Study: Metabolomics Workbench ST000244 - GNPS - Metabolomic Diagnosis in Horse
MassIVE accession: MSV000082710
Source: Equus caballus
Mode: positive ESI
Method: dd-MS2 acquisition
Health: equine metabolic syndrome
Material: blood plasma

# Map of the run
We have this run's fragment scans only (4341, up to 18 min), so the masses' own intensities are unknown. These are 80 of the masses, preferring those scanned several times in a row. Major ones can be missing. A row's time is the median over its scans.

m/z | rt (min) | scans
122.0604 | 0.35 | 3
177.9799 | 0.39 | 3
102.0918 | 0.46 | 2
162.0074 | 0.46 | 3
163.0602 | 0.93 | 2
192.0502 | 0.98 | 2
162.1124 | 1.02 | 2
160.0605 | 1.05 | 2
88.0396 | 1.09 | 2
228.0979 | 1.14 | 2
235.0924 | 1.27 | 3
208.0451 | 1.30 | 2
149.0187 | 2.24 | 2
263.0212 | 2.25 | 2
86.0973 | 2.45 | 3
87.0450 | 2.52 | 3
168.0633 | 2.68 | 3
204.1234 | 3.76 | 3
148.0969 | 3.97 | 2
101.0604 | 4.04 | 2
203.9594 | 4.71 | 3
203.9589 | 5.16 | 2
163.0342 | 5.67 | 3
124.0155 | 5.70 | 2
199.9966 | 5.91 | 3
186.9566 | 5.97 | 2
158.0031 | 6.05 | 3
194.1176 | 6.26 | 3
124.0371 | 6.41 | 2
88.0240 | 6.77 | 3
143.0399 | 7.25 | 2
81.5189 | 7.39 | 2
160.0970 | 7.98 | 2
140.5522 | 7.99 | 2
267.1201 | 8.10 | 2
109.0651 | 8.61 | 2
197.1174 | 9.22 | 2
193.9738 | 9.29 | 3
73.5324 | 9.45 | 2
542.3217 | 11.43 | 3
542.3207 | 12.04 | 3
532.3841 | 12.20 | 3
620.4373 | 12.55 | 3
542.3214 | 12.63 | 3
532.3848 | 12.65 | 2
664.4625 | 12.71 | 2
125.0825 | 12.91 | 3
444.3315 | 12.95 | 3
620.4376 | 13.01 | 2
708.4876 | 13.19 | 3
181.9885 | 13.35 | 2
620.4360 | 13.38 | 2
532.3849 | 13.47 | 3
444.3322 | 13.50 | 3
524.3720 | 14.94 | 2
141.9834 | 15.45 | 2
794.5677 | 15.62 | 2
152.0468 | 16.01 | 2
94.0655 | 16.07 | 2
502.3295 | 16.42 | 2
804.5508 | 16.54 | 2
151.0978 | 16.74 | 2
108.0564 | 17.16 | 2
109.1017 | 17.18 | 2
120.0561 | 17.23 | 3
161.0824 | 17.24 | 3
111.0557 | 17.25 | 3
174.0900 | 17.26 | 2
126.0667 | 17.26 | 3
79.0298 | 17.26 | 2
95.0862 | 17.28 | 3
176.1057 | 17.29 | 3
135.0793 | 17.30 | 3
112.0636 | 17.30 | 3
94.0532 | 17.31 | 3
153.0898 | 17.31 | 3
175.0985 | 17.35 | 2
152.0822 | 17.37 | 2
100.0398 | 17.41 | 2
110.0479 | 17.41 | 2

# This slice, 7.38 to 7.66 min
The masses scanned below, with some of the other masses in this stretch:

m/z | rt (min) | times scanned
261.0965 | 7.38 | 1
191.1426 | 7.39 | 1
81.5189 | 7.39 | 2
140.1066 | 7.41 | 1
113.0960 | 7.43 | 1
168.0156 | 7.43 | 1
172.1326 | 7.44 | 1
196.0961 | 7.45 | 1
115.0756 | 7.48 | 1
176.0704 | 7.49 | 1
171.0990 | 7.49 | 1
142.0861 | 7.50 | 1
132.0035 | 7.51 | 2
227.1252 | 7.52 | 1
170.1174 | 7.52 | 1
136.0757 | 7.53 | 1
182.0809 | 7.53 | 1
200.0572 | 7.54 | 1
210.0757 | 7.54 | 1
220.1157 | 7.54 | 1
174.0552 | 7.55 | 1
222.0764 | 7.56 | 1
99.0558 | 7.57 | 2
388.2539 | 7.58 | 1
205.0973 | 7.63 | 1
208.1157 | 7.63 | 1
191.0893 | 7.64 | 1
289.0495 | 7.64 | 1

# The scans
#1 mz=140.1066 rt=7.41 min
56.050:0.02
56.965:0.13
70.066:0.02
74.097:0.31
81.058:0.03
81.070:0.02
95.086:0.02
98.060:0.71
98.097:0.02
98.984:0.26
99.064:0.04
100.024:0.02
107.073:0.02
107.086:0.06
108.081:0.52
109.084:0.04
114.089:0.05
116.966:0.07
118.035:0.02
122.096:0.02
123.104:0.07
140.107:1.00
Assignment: C8H14NO+; most likely C8H13NO as [M+H]+. No structure assigned.
Possible structures for C8H13NO [M+H]+ (probability): CC1=CC(=NO)C(C)CC1 (in silico) (0.07); N-(3,5-dimethylcyclohex-2-en-1-ylidene)hydroxylamine, CC1=CC(=NO)CC(C)C1 (0.04); CC1=CC=CC(C)(C)N1O (in silico) (0.04); not listed (0.85)
Peak formulas, by exact mass: 74.097 C4H12N+; 98.060 C5H8NO+; 108.081 C7H10N+; 140.107 precursor

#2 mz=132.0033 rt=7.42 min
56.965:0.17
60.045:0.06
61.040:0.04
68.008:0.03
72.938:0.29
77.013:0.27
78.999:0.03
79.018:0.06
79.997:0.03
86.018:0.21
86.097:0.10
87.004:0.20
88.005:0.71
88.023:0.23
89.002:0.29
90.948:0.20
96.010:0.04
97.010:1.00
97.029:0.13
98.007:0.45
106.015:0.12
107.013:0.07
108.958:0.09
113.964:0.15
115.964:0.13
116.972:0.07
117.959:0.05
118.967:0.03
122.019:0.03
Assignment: Not annotated.

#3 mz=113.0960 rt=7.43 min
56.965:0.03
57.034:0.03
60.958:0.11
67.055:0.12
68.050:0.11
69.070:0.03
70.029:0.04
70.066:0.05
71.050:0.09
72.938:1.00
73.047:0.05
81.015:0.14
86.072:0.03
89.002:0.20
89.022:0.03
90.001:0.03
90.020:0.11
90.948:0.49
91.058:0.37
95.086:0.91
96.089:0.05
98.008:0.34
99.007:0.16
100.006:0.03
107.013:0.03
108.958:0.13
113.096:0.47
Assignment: C7H13O+; most likely C7H12O as [M+H]+. No structure assigned. Much of the strong signal is not assigned to this ion.

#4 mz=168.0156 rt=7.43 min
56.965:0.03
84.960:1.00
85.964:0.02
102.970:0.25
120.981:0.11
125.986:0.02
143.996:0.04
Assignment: Reads as inorganic or metal-containing ion.

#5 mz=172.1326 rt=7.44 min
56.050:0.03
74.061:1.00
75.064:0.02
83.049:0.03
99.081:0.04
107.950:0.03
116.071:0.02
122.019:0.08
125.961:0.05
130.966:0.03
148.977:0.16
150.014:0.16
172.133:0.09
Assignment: Fragments with one fitting formula: 74.061 C3H8NO+. Ranked ion formulas (unconfirmed): C9H18NO2+, score 0.29. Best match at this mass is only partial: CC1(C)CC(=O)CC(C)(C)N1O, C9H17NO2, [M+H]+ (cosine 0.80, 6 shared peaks).

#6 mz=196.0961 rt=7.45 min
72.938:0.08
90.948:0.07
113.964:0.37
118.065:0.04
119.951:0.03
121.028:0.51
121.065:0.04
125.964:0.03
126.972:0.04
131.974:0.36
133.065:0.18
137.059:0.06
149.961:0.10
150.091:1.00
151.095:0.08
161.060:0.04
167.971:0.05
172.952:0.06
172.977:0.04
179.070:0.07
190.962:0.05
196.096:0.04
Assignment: Ion formula C10H14NO3+; adduct and structure open.

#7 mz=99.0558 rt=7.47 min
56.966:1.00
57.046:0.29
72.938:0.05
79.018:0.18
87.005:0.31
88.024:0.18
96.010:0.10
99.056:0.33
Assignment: Ion formula C4H7N2O+; adduct and structure open. A better scan would help confirm this.

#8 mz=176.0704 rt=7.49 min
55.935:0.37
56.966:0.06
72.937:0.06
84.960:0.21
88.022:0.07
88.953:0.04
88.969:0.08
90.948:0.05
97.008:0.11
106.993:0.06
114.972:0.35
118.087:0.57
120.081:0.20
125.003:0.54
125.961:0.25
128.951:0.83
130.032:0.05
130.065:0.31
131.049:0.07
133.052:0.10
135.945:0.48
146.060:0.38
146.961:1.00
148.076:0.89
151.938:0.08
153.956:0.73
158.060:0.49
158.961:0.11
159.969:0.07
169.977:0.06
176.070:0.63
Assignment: Ion formula C10H10NO2+; adduct and structure open. Possibly formed in the source. Much of the strong signal is not assigned to this ion.

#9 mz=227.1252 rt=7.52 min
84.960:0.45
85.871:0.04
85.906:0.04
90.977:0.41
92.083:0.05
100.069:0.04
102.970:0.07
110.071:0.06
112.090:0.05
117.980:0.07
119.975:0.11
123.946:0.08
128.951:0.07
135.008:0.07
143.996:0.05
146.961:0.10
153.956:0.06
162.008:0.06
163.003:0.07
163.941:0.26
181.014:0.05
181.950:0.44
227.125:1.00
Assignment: Reads as inorganic or metal-containing ion.

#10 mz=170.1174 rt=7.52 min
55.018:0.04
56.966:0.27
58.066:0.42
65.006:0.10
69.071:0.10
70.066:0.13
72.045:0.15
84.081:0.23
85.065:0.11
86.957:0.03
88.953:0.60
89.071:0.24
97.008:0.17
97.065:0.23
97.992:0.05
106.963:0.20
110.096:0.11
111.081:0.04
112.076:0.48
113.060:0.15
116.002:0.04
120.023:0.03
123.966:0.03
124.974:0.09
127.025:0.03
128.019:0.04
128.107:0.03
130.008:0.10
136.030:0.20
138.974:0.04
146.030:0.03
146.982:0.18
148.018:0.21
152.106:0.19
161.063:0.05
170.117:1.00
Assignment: C9H16NO2+; most likely C9H15NO2 as [M+H]+. No structure assigned.

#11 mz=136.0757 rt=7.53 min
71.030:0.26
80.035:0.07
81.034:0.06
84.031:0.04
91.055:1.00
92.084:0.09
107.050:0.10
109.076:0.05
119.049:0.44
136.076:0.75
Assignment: Ion formula C8H10NO+; adduct and structure open. Possibly formed in the source.
Peak formulas, by exact mass: 81.034 C5H5O+; 91.055 C7H7+; 107.050 C7H7O+; 119.049 C8H7O+; 136.076 precursor

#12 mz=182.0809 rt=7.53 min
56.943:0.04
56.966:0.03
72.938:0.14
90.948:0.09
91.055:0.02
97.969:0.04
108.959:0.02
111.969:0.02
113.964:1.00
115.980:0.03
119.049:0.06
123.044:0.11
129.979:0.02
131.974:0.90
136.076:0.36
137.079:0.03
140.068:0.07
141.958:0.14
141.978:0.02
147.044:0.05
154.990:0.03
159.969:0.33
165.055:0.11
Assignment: Ion formula C9H12NO3+; adduct and structure open. Much of the strong signal is not assigned to this ion.

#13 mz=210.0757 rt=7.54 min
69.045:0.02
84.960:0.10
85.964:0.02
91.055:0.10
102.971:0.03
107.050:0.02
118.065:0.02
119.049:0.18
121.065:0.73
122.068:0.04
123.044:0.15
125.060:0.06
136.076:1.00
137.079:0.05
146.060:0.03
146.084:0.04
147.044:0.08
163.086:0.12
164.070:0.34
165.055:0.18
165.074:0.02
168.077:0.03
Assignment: Tentatively N-Formyl-tyrosine, O=CNC(Cc1ccc(O)cc1)C(=O)O (C10H11NO4, [M+H]+). Class: Carboxylic acids and derivatives.
Possible structures for C10H11NO4 [M+H]+ (probability): N-Formyl-tyrosine, O=CNC(Cc1ccc(O)cc1)C(=O)O (0.66); [5-(2-formamidoethyl)-2-hydroxyphenyl] formate, O=CNCCc1ccc(O)c(OC=O)c1 (0.04); not listed (0.30)
Peak formulas, by exact mass: 91.055 C7H7+; 119.049 C8H7O+; 121.065 C8H9O+; 123.044 C7H7O2+; 125.060 C7H9O2+; 136.076 C8H10NO+; 147.044 C9H7O2+; 164.070 C9H10NO2+; 165.055 C9H9O3+

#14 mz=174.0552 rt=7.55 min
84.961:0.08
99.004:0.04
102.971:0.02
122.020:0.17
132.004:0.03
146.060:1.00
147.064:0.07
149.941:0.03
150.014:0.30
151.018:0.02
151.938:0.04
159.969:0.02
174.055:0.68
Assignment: C10H8NO2+; most likely C10H7NO2 as [M+H]+. No structure assigned.
Possible structures for C10H7NO2 [M+H]+ (probability): 2-quinolinecarboxylic acid, O=C(O)c1ccc2ccccc2n1 (0.47); not listed (0.53)
Peak formulas, by exact mass: 146.060 C9H8NO+; 174.055 precursor

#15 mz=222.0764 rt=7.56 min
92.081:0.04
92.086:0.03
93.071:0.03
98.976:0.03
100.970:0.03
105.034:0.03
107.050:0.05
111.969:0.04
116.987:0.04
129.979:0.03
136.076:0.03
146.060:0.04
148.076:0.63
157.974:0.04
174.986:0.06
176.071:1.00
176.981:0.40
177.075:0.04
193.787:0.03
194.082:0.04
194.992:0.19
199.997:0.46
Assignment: C11H12NO4+; most likely C11H11NO4 as [M+H]+. No structure assigned.
Peak formulas, by exact mass: 107.050 C7H7O+; 146.060 C9H8NO+; 148.076 C9H10NO+; 176.071 C10H10NO2+

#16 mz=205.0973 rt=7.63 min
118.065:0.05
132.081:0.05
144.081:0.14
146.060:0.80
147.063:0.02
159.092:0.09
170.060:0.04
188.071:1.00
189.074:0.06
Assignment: [M+H]+, C11H12N2O2, c1ccc2[nH]cc(CC(N)C(=O)O)c2c1, Tryptophan [level 2] The isomer O=C(O)CNCc1c[nH]c2ccccc12 fits about as well.
Peak formulas, by exact mass: 118.065 C8H8N+; 132.081 C9H10N+; 144.081 C10H10N+; 146.060 C9H8NO+; 159.092 C10H11N2+; 170.060 C11H8NO+; 188.071 C11H10NO2+

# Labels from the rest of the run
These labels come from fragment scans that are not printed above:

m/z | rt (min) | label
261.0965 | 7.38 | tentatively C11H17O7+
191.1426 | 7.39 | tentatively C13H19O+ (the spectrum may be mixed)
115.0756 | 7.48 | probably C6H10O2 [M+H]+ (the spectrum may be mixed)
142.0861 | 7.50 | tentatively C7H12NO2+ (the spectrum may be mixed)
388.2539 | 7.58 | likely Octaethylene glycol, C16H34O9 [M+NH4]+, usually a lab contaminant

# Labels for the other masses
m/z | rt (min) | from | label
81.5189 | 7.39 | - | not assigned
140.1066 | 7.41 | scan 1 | probably C8H13NO [M+H]+
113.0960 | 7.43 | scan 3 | probably C7H12O [M+H]+ (the spectrum may be mixed)
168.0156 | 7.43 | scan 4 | probably an inorganic or metal-containing ion
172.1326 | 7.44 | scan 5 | not assigned
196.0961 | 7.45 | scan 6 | probably C10H14NO3+
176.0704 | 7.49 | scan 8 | probably C10H10NO2+ (the spectrum may be mixed)
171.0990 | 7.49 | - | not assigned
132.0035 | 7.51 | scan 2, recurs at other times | not assigned (perhaps background, or a peak's tail)
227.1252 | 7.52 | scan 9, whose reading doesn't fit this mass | not assigned
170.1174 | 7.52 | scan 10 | probably C9H15NO2 [M+H]+
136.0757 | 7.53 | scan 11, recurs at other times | C8H10NO+ (perhaps background, or a peak's tail)
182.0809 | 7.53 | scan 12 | probably C9H12NO3+ (the spectrum may be mixed)
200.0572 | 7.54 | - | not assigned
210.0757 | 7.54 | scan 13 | tentatively N-Formyl-tyrosine, C10H11NO4 [M+H]+
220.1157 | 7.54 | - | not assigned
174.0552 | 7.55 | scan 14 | probably C10H7NO2 [M+H]+
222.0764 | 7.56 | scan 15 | probably C11H11NO4 [M+H]+
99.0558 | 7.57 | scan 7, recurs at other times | probably C4H7N2O+ (perhaps background, or a peak's tail)
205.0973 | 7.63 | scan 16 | putatively Tryptophan or an isomer, C11H12N2O2 [M+H]+
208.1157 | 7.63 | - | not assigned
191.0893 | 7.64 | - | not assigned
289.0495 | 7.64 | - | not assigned